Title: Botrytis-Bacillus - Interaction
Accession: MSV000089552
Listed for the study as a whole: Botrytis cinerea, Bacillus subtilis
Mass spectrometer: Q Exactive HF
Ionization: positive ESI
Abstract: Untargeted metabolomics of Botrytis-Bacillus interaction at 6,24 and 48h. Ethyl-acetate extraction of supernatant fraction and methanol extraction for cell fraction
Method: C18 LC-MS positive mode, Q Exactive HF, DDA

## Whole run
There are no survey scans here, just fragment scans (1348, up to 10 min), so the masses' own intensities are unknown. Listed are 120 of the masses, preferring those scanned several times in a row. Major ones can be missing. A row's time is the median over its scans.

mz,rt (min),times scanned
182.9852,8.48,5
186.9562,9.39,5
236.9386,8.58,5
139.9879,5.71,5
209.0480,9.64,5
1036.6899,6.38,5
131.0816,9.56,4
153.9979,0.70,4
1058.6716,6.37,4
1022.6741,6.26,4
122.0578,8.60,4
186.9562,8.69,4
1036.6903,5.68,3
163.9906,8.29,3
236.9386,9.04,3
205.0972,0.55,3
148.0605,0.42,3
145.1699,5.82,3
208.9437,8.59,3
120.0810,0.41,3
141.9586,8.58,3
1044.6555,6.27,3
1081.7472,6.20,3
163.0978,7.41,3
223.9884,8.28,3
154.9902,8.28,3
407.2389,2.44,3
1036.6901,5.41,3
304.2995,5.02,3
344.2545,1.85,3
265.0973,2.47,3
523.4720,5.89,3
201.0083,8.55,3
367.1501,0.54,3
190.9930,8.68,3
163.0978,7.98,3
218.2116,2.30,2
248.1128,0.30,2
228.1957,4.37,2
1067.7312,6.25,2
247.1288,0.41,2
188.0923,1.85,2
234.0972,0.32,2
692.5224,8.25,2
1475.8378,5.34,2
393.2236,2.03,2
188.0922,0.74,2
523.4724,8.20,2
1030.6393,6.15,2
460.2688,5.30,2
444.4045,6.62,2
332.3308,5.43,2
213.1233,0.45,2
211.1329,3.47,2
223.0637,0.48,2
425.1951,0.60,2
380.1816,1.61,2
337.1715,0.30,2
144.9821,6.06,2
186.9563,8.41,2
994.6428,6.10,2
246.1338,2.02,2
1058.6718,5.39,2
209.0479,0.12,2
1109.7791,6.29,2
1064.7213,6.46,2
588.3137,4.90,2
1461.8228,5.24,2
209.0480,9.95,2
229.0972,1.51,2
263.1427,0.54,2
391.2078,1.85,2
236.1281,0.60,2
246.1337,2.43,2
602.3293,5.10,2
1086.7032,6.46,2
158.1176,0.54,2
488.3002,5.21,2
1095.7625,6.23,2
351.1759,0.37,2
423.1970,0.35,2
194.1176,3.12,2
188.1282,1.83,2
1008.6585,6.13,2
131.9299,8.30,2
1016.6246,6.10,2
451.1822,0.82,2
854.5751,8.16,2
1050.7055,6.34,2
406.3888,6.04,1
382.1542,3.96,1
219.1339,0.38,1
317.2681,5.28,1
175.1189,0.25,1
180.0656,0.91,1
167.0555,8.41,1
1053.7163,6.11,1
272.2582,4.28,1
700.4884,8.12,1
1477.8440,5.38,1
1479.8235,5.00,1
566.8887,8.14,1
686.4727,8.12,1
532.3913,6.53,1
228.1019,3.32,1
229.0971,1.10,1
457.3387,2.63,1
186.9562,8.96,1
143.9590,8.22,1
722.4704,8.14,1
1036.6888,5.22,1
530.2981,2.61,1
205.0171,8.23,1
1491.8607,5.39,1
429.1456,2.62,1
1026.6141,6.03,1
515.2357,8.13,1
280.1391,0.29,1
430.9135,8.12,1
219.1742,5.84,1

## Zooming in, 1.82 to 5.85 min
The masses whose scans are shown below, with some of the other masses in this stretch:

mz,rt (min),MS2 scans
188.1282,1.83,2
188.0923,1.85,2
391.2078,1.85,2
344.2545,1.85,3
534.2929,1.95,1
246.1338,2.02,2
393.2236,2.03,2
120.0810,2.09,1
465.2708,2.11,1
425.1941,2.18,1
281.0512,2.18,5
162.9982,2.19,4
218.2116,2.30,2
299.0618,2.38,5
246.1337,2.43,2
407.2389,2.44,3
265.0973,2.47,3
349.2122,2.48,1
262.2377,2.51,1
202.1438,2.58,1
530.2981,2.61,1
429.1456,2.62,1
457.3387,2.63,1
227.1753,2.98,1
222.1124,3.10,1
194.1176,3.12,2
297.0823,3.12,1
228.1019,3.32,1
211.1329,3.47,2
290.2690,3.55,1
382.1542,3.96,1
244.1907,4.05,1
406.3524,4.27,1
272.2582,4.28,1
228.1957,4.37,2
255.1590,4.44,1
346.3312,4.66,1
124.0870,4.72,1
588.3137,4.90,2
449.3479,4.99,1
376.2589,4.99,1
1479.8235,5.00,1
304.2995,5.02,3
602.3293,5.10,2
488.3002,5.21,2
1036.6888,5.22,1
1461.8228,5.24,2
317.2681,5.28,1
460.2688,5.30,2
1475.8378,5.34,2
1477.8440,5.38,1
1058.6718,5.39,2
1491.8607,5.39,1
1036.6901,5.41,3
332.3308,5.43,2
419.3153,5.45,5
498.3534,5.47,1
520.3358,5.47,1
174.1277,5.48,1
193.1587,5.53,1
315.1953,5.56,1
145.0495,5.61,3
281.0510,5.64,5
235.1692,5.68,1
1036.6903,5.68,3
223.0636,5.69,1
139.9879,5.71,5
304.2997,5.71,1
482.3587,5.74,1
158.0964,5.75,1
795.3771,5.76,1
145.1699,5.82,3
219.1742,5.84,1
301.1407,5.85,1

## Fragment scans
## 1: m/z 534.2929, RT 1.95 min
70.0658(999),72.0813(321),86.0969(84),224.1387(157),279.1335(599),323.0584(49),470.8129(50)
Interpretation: Ion C26H40N5O7+, likely [M+H]+ of C26H39N5O7; structure open. Estimated probability 0.79.
Fragment ions:
- 279.1335 C14H19N2O4+
- 224.1387 C11H18N3O2+
- 86.0969 C5H12N+
- 72.0813 C4H10N+
- 70.0658 C4H8N+

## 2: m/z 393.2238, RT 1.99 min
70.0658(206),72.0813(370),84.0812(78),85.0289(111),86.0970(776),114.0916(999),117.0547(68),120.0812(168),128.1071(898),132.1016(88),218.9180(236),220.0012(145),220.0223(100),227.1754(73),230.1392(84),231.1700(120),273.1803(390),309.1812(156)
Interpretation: Ion C17H33N2O8+, likely [M+H]+ of C17H32N2O8; structure open. Estimated probability 0.84. Likely class: Carboxylic acids and derivatives.
Fragment ions:
- 309.1812 C16H25N2O4+
- 273.1803 C13H25N2O4+ loss of C4H8O4
- 231.1700 C11H23N2O3+ loss of C6H10O5
- 230.1392 C11H20NO4+ loss of C6H13NO4
- 227.1754 C12H23N2O2+ loss of C5H10O6
- 220.0223 C7H8O8+•
- 132.1016 C6H14NO2+
- 128.1071 C7H14NO+
- 120.0812 C8H10N+
- 117.0547 C5H9O3+
- 114.0916 C6H12NO+
- 86.0970 C5H12N+
- 85.0289 C4H5O2+
- 84.0812 C5H10N+
- 72.0813 C4H10N+
- 70.0658 C4H8N+

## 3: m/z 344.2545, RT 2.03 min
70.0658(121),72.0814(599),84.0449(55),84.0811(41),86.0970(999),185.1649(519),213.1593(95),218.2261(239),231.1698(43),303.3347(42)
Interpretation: Ion C17H34N3O4+, likely [M+H]+ of C17H33N3O4; structure open. Estimated probability 0.96. Likely class: Polypeptides.
Fragment ions:
- 231.1698 C11H23N2O3+ loss of C6H11NO
- 213.1593 C11H21N2O2+ loss of C6H13NO2
- 185.1649 C10H21N2O+ loss of C7H13NO3
- 86.0970 C5H12N+
- 84.0811 C5H10N+
- 84.0449 C4H6NO+
- 72.0814 C4H10N+
- 70.0658 C4H8N+
Structure candidates for C17H33N3O4 [M+H]+, most likely first:
- Val-Ile-Ile, CCC(C)C(NC(=O)C(NC(=O)C(N)C(C)C)C(C)CC)C(=O)O, p=0.06
- Val-Ile-Leu, CCC(C)C(NC(=O)C(N)C(C)C)C(=O)NC(CC(C)C)C(=O)O, p=0.04
- Val-Leu-Ile, CCC(C)C(NC(=O)C(CC(C)C)NC(=O)C(N)C(C)C)C(=O)O, p=0.03
- not listed, p=0.87

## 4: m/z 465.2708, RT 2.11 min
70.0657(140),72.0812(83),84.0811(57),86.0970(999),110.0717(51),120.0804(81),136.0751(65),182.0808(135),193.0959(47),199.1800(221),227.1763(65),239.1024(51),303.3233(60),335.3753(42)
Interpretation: Tentative composition C23H37N4O6+. This ion alone may not settle the call. Estimated probability 0.90.
Fragment ions:
- 239.1024 C11H15N2O4+
- 227.1763 C12H23N2O2+
- 199.1800 C11H23N2O+
- 182.0808 C9H12NO3+
- 136.0751 C8H10NO+
- 120.0804 C8H10N+
- 110.0717 C5H8N3+
- 86.0970 C5H12N+
- 84.0811 C5H10N+
- 72.0812 C4H10N+
- 70.0657 C4H8N+

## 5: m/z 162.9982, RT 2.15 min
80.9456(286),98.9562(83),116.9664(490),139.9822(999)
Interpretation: Likely inorganic or metal-containing ion. Estimated probability 0.80.

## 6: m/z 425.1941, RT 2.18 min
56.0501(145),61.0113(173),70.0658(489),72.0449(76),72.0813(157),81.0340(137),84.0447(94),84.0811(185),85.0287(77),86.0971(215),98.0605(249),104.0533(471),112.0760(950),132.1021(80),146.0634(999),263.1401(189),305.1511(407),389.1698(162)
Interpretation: Tentative composition C17H33N2O8S+. This scan alone may not settle the call. Estimated probability 0.62.
Fragment ions:
- 263.1401 C14H19N2O3+
- 146.0634 C6H12NOS+
- 132.1021 C6H14NO2+
- 112.0760 C6H10NO+
- 104.0533 C4H10NS+
- 98.0605 C5H8NO+
- 86.0971 C5H12N+
- 85.0287 C4H5O2+
- 84.0811 C5H10N+
- 84.0447 C4H6NO+
- 81.0340 C5H5O+
- 72.0813 C4H10N+
- 72.0449 C3H6NO+
- 70.0658 C4H8N+
- 61.0113 C2H5S+
- 56.0501 C3H6N+

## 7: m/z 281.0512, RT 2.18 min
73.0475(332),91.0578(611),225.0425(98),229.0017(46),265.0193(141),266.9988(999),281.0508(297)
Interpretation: Likely siloxane background ion. Estimated probability 0.95.

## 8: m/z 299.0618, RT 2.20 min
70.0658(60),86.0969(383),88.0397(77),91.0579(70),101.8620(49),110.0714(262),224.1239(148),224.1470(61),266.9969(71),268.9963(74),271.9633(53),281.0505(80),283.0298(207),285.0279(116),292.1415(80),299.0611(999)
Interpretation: Neutral losses: H2O to 281.0505. Low-mass fragments fit 110.0714 C5H8N3+, 88.0397 C3H6NO2+, 86.0969 C5H12N+. Often a marker: 110.0714 (histidine immonium), 86.0969 (leucine or isoleucine immonium); isomers are possible.

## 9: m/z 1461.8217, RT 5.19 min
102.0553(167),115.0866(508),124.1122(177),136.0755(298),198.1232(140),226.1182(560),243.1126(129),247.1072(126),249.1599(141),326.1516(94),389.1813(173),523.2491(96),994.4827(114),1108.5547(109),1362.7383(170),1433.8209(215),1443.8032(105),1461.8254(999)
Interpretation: Ion C73H113N12O19+, likely [M+H]+ of C73H112N12O19; structure open. Estimated probability 0.87. Likely class: Peptidomimetics.
Fragment ions:
- 1461.8254 precursor
- 1362.7383 C71H100N11O16+
- 389.1813 C18H29O9+
- 326.1516 C20H22O4+•
- 249.1599 C14H21N2O2+
- 247.1072 C13H15N2O3+
- 243.1126 C14H15N2O2+
- 226.1182 C10H16N3O3+
- 198.1232 C9H16N3O2+
- 136.0755 C8H10NO+
- 124.1122 C8H14N+
- 115.0866 C5H11N2O+
- 102.0553 C4H8NO2+

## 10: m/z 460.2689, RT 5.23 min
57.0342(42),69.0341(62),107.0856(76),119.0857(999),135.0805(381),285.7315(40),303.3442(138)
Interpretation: The ion is C26H38NO6+. This scan alone may not settle the call. Estimated probability 0.97.
Fragment ions:
- 135.0805 C9H11O+
- 119.0857 C9H11+
- 107.0856 C8H11+
- 69.0341 C4H5O+
- 57.0342 C3H5O+

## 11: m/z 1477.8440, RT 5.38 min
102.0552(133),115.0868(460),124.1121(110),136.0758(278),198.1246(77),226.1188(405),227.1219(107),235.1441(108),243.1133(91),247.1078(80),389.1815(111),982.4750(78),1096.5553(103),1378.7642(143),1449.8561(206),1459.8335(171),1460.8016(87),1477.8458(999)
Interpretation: [M+H]+ of C74H114N12O19; a weak lead is CCC(C)CCCCCCCCCCCCC(=O)NC(CCC(=O)O)C(=O)NC(CCCN)C(=O)NC1Cc2ccc(cc2)OC(=O)C(C(C)CC)NC(=O)C(Cc2ccc(O)cc2)NC(=O)C(CCC(N)=O)NC(=O)C2CCCN2C(=O)C(CC)NC(=O)C(CCC(=O)O)NC(=O)C(C(C)O)NC1=O or something close to it. What was isolated is the M+2 isotope of that ion. Estimated probability 0.51.

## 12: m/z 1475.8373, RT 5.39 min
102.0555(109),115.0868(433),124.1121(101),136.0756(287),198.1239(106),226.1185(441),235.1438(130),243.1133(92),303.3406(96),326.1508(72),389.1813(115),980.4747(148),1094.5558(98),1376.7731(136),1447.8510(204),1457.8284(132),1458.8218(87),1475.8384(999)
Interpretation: Ion C74H115N12O19+, likely [M+H]+ of C74H114N12O19; structure open. Estimated probability 0.91. Likely class: Peptidomimetics.
Fragment ions:
- 1475.8384 precursor
- 1457.8284 C74H113N12O18+ loss of H2O
- 1447.8510 C73H115N12O18+ loss of CO
- 1376.7731 C69H106N11O18+ loss of C5H9NO
- 389.1813 C18H29O9+
- 326.1508 C18H20N3O3+
- 243.1133 C14H15N2O2+
- 235.1438 C13H19N2O2+
- 226.1185 C10H16N3O3+
- 198.1239 C9H16N3O2+
- 136.0756 C8H10NO+
- 124.1121 C8H14N+
- 115.0868 C5H11N2O+
- 102.0555 C4H8NO2+
Structure candidates for C74H114N12O19 [M+H]+, most likely first:
- SNA-60-367-17, CCC(C)C1N=C(O)C(Cc2ccc(O)cc2)N=C(O)C(CCC(N)=O)N=C(O)C2CCCN2C(=O)C(C(C)C)N=C(O)C(CCC(=O)O)N=C(O)C(C(C)O)N=C(O)C(NC(=O)C(CCCN)NC(=O)C(CCC(=O)O)NC(=O)CCCCCCCCCCCCC(C)C)Cc2ccc(cc2)OC1=O, p=0.19
- SNA-60-367-18, CCCCCCCCCCCCCCCC(=O)NC(CCC(=O)O)C(=O)NC(CCCN)C(=O)NC1Cc2ccc(cc2)OC(=O)C(C(C)CC)N=C(O)C(Cc2ccc(O)cc2)N=C(O)C(CCC(N)=O)N=C(O)C2CCCN2C(=O)C(C(C)C)N=C(O)C(CCC(=O)O)N=C(O)C(C(C)O)N=C1O, p=0.16
- not listed, p=0.65

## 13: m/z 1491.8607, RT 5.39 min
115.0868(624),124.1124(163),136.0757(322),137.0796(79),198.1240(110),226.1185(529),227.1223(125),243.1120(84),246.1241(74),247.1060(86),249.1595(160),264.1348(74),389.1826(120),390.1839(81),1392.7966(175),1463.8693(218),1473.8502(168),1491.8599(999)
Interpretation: Tentative composition C75H117N12O19+. What was isolated is the M+2 isotope of that ion. Estimated probability 0.70.

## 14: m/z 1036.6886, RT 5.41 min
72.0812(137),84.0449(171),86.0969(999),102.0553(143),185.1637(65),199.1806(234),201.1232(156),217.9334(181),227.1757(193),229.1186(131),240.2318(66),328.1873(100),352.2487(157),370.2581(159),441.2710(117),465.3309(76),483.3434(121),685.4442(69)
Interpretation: Ion C53H94N7O13+, likely [M+H]+ of C53H93N7O13; structure open. Estimated probability 0.99. Likely class: Peptidomimetics.
Fragment ions:
- 685.4442 C39H61N2O8+
- 483.3434 C26H47N2O6+
- 370.2581 C18H34N4O4+•
- 352.2487 C20H34NO4+
- 328.1873 C15H26N3O5+
- 240.2318 C15H30NO+
- 229.1186 C10H17N2O4+
- 227.1757 C12H23N2O2+
- 201.1232 C9H17N2O3+
- 199.1806 C11H23N2O+
- 102.0553 C4H8NO2+
- 86.0969 C5H12N+
- 84.0449 C4H6NO+
- 72.0812 C4H10N+

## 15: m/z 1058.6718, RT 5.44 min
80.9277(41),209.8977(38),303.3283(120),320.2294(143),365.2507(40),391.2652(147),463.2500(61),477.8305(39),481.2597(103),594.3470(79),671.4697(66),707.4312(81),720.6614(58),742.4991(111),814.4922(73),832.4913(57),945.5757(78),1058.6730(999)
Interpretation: Appears at about the same time as scan 14, and together they fit one molecule, C53H93N7O13, as [M+H]+ there and [M+Na]+ here. That would make the ion C53H93N7NaO13+.
Fragment ions:
- 1058.6730 precursor
- 945.5757 C48H82N4NaO13+ loss of C5H11N3
- 832.4913 C40H69N6NaO11+•
- 391.2652 C14H36N6NaO5+
- 365.2507 C14H33N6O5+
- 320.2294 C13H30N5O4+
Structure candidates for C53H93N7O13 [M+Na]+, most likely first:
- Surfactin C, CC(C)CCCCCCCCCC1CC(O)=NC(CCC(=O)O)C(O)=NC(CC(C)C)C(O)=NC(CC(C)C)C(O)=NC(C(C)C)C(O)=NC(CC(=O)O)C(O)=NC(CC(C)C)C(O)=NC(CC(C)C)C(=O)O1, p=0.18
- CC(C)CCCCCCCCCCC1OC(=O)C(CC(C)C)NC(=O)C(CC(C)C)NC(=O)C(CC(=O)O)NC(=O)C(C(C)C)NC(=O)C(CC(C)C)NC(=O)C(CC(C)C)NC(=O)C(CCC(=O)O)NC1=O, p=0.10
- CCCCCCCCCCCCC1CC(=O)NC(CCC(=O)O)C(=O)NC(CC(C)C)C(=O)NC(CC(C)C)C(=O)NC(C(C)C)C(=O)NC(CC(=O)O)C(=O)NC(CC(C)C)C(=O)NC(CC(C)C)C(=O)O1, p=0.07
- CCC(C)CCCCCCCCC1CC(O)=NC(CCC(=O)O)C(O)=NC(CC(C)C)C(O)=NC(CC(C)C)C(O)=NC(C(C)C)C(O)=NC(CC(=O)O)C(O)=NC(CC(C)C)C(O)=NC(CC(C)C)C(=O)O1, p=0.06
- CCC(C)CCCCCCCCC1CC(=O)NC(CCC(=O)O)C(=O)NC(CC(C)C)C(=O)NC(CC(C)C)C(=O)NC(C(C)C)C(=O)NC(CC(=O)O)C(=O)NC(CC(C)C)C(=O)NC(C(C)CC)C(=O)O1, p=0.05
- not listed, p=0.54

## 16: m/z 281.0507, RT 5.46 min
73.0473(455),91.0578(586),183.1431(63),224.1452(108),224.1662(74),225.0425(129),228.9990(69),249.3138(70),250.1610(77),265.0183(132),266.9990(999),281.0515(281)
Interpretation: Likely siloxane background ion. Estimated probability 0.95.

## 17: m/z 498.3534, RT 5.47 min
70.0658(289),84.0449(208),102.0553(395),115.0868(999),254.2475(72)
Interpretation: Tentative composition C26H48N3O6+. Estimated probability 0.82.
Fragment ions:
- 254.2475 C16H32NO+
- 115.0868 C5H11N2O+
- 102.0553 C4H8NO2+
- 84.0449 C4H6NO+
- 70.0658 C4H8N+

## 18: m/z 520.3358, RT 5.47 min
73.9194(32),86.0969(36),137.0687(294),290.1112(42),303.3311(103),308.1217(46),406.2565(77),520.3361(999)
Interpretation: Ion C26H47N3NaO6+, likely [M+Na]+ of C26H47N3O6; structure open. Estimated probability 0.74.
Fragment ions:
- 520.3361 precursor
- 406.2565 C21H37NNaO5+ loss of C5H10N2O
- 308.1217 C12H19N3NaO5+
- 290.1112 C12H17N3NaO4+
- 137.0687 C5H10N2NaO+
- 86.0969 C5H12N+

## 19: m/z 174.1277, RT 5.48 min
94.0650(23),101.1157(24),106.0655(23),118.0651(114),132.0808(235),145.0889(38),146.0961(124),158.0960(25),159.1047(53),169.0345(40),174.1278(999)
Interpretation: Likely 2,2,4-Trimethyl-1,2-dihydroquinoline, CC1=CC(C)(C)Nc2ccccc21 (C12H15N, [M+H]+). Estimated probability 0.84. Likely class: Quinolines and derivatives.
Fragment ions:
- 174.1278 precursor
- 159.1047 C11H13N+•
- 158.0960 C11H12N+ loss of CH4
- 146.0961 C10H12N+ loss of C2H4
- 145.0889 C10H11N+•
- 132.0808 C9H10N+ loss of C3H6
- 118.0651 C8H8N+ loss of C4H8
- 106.0655 C7H8N+ loss of C5H8
- 94.0650 C6H8N+ loss of C6H8
Structure candidates for C12H15N [M+H]+, most likely first:
- 2,2,4-Trimethyl-1,2-dihydroquinoline, CC1=CC(C)(C)Nc2ccccc21, p=0.84
- not listed, p=0.16

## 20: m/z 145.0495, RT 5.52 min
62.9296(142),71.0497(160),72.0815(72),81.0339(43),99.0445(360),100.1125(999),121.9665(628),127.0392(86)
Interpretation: The ion is C6H9O4+. Possibly formed in the source. Some main peaks are unassigned, so the spectrum may be mixed.

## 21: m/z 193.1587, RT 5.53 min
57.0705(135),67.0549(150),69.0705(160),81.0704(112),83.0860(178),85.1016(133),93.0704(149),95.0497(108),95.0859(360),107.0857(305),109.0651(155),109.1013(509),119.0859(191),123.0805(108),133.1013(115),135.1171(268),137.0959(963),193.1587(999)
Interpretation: Ion C13H21O+, likely [M+H]+ of C13H20O; structure open. Estimated probability 0.78.
Fragment ions:
- 193.1587 precursor
- 137.0959 C9H13O+ loss of C4H8
- 135.1171 C10H15+ loss of C3H6O
- 133.1013 C10H13+ loss of C3H8O
- 123.0805 C8H11O+ loss of C5H10
- 119.0859 C9H11+ loss of C4H10O
- 109.1013 C8H13+ loss of C5H8O
- 109.0651 C7H9O+ loss of C6H12
- 107.0857 C8H11+ loss of C5H10O
- 95.0859 C7H11+ loss of C6H10O
- 95.0497 C6H7O+ loss of C7H14
- 93.0704 C7H9+ loss of C6H12O
- 85.1016 C6H13+ loss of C7H8O
- 83.0860 C6H11+ loss of C7H10O
- 81.0704 C6H9+ loss of C7H12O
- 69.0705 C5H9+ loss of C8H12O
- 67.0549 C5H7+ loss of C8H14O
- 57.0705 C4H9+ loss of C9H12O
Structure candidates for C13H20O [M+H]+, most likely first:
- beta-ionone, CC(=O)C=CC1=C(C)CCCC1(C)C, p=0.29
- 2-methyl-3-(2,6,6-trimethylcyclohex-2-en-1-yl)prop-2-enal, CC(C=O)=CC1C(C)=CCCC1(C)C, p=0.04
- 3a,6-dimethyl-6a-propan-2-yl-3,4-dihydro-1H-pentalen-2-one, CC1=CCC2(C)CC(=O)CC12C(C)C, p=0.04
- CC(C)=C1CCC2(C)CC(=O)CC12C, p=0.03
- not listed, p=0.60

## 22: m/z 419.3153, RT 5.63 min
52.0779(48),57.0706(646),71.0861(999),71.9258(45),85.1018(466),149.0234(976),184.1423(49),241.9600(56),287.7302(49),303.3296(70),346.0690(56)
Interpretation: Ion C26H43O4+, likely [M+H]+ of C26H42O4; structure open. Estimated probability 0.97. Likely class: Benzene and substituted derivatives.
Fragment ions:
- 149.0234 C8H5O3+
- 85.1018 C6H13+
- 71.0861 C5H11+
- 57.0706 C4H9+

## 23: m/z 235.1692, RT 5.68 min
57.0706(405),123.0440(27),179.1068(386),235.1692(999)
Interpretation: Likely 3,5-Ditert-butyl-4-hydroxybenzaldehyde, CC(C)(C)c1cc(C=O)cc(C(C)(C)C)c1O (C15H22O2, [M+H]+). Estimated probability 0.88.
Fragment ions:
- 235.1692 precursor
- 179.1068 C11H15O2+ (piece *c1cc(C=O)cc(C(C)(C)C)c1O)
- 123.0440 C7H7O2+ loss of C8H16
- 57.0706 C4H9+ (piece *C(C)(C)C)
Structure candidates for C15H22O2 [M+H]+, most likely first:
- 3,5-Ditert-butyl-4-hydroxybenzaldehyde, CC(C)(C)c1cc(C=O)cc(C(C)(C)C)c1O, p=0.88
- 3,5-Di-tert-butylsalicylaldehyde, CC(C)(C)c1cc(C=O)c(O)c(C(C)(C)C)c1, p=0.06
- not listed, p=0.06

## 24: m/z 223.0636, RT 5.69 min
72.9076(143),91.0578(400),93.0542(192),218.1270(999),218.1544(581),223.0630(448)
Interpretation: Likely metal adduct ion. This scan alone may not settle the call. Estimated probability 0.82.

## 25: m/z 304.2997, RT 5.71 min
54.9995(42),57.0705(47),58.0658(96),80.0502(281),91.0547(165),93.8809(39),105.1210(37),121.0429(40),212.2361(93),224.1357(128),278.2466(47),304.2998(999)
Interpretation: The ion is C21H38N+. Estimated probability 0.98. Likely class: Benzene and substituted derivatives. This scan alone may not settle the call.
Fragment ions:
- 304.2998 precursor
- 91.0547 C7H7+
- 80.0502 C5H6N+
- 58.0658 C3H8N+
- 57.0705 C4H9+

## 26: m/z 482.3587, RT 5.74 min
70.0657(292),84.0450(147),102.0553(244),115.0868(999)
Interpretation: Tentative composition C26H48N3O5+. Estimated probability 0.81.
Fragment ions:
- 115.0868 C5H11N2O+
- 102.0553 C4H8NO2+
- 84.0450 C4H6NO+
- 70.0657 C4H8N+

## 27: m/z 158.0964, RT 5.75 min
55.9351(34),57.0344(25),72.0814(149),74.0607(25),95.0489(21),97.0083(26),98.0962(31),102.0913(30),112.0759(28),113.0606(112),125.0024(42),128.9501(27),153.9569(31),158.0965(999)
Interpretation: Tentative composition C11H12N+. Possibly formed in the source.

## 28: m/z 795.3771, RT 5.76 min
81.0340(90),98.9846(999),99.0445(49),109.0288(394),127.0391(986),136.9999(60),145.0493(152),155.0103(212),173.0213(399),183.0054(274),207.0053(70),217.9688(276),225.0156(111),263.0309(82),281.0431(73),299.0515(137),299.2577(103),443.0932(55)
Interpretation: Tentative composition C33H64O19P+. Estimated probability 0.54.
Fragment ions:
- 299.2577 C18H35O3+
- 281.0431 C9H14O8P+
- 263.0309 C9H12O7P+
- 225.0156 C6H10O7P+
- 207.0053 C6H8O6P+
- 183.0054 C4H8O6P+
- 173.0213 C3H10O6P+
- 155.0103 C3H8O5P+
- 145.0493 C6H9O4+
- 136.9999 C3H6O4P+
- 127.0391 C6H7O3+
- 109.0288 C6H5O2+
- 99.0445 C5H7O2+
- 98.9846 H4O4P+
- 81.0340 C5H5O+

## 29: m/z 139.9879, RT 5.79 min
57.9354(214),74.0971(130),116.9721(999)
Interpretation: Likely inorganic or metal-containing ion. This scan alone may not settle the call. Estimated probability 0.78.

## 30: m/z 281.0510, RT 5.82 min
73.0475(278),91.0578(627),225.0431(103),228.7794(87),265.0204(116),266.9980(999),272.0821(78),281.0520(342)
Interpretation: Likely siloxane background ion. Estimated probability 0.95.

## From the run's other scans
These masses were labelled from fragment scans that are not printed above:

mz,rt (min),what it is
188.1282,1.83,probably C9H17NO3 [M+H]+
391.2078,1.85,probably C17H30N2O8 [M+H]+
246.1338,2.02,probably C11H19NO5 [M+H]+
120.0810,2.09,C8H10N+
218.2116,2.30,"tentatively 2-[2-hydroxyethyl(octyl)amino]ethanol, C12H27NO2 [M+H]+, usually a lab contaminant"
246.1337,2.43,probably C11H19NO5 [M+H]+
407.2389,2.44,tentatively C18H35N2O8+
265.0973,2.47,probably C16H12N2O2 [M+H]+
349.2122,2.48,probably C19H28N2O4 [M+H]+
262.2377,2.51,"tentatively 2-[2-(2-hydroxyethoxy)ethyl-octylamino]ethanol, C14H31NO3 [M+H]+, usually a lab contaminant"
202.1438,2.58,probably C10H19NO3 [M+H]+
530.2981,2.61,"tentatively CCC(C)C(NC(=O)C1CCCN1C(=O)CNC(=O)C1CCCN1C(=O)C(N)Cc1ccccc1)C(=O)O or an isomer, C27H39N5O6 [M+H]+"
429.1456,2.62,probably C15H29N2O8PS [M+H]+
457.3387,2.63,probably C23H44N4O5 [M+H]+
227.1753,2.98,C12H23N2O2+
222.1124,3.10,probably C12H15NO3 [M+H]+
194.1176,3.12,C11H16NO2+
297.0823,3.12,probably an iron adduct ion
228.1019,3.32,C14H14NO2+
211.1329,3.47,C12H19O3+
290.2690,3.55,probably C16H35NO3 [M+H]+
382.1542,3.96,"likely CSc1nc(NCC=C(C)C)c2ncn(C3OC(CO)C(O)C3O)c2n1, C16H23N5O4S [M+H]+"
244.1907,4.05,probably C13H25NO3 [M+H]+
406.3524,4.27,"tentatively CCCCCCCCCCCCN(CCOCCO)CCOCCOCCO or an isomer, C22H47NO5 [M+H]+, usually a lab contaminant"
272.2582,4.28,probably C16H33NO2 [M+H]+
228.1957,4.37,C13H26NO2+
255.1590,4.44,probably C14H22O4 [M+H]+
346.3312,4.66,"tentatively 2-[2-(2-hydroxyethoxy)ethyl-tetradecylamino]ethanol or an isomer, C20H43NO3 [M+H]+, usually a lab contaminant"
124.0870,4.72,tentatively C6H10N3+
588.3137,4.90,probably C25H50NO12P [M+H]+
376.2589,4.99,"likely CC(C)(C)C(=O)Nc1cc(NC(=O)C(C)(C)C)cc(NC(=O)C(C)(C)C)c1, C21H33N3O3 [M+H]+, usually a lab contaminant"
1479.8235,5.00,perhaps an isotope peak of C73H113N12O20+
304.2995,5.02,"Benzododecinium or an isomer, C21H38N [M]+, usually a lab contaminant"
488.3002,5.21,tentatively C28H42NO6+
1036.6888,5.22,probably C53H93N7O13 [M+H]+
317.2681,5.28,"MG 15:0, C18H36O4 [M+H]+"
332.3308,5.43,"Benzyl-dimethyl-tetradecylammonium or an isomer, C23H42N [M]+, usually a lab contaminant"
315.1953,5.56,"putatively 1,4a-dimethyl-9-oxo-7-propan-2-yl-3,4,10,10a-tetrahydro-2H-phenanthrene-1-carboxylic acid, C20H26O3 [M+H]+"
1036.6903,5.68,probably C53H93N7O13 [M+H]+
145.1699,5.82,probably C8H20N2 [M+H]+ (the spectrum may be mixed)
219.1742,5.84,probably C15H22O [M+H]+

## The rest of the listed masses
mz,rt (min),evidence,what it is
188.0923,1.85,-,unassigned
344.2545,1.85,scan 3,probably C17H33N3O4 [M+H]+
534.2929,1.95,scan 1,probably C26H39N5O7 [M+H]+
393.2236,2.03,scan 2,probably C17H32N2O8 [M+H]+
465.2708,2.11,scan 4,tentatively C23H37N4O6+
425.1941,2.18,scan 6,tentatively C17H33N2O8S+
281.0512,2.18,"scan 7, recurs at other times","probably a siloxane background ion (perhaps background, or a peak's tail)"
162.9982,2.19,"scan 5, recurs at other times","probably an inorganic or metal-containing ion (perhaps background, or a peak's tail)"
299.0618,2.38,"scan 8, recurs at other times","unassigned (perhaps background, or a peak's tail)"
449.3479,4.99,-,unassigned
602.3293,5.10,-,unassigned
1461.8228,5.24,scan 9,probably C73H112N12O19 [M+H]+
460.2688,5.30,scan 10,probably C26H38NO6+
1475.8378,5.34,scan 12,probably C74H114N12O19 [M+H]+
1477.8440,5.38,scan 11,perhaps an isotope peak of C74H115N12O19+
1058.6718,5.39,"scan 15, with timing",probably [M+Na]+ of the molecule that gives 1036.6901 (C53H93N7O13)
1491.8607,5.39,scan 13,perhaps an isotope peak of C75H117N12O19+
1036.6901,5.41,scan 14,probably C53H93N7O13 [M+H]+
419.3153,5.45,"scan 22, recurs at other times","probably C26H42O4 [M+H]+ (perhaps background, or a peak's tail)"
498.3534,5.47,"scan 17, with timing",probably [M+H]+ of the molecule that gives 520.3358 (C26H47N3O6)
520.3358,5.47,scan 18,probably C26H47N3O6 [M+Na]+
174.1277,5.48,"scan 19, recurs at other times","likely 2,2,4-Trimethyl-1,2-dihydroquinoline, C12H15N [M+H]+, usually a lab contaminant (perhaps background, or a peak's tail)"
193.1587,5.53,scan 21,probably C13H20O [M+H]+
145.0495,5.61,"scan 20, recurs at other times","probably C6H9O4+ (the spectrum may be mixed) (perhaps background, or a peak's tail)"
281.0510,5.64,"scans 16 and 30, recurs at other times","probably a siloxane background ion (perhaps background, or a peak's tail)"
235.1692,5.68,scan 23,"likely 3,5-Ditert-butyl-4-hydroxybenzaldehyde, C15H22O2 [M+H]+, usually a lab contaminant"
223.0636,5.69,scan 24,probably a metal adduct ion
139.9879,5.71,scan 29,probably an inorganic or metal-containing ion
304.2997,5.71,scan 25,probably C21H38N+
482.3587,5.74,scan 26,tentatively C26H48N3O5+
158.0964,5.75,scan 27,tentatively C11H12N+
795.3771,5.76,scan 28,tentatively C33H64O19P+
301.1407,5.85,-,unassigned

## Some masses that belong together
- At 5.41 min, 2 masses probably come from one molecule, C53H93N7O13: 1036.6901 [M+H]+ and 1058.6718 [M+Na]+.
- At 5.47 min, 2 masses probably come from one molecule, C26H47N3O6: 520.3358 [M+Na]+ and 498.3534 [M+H]+.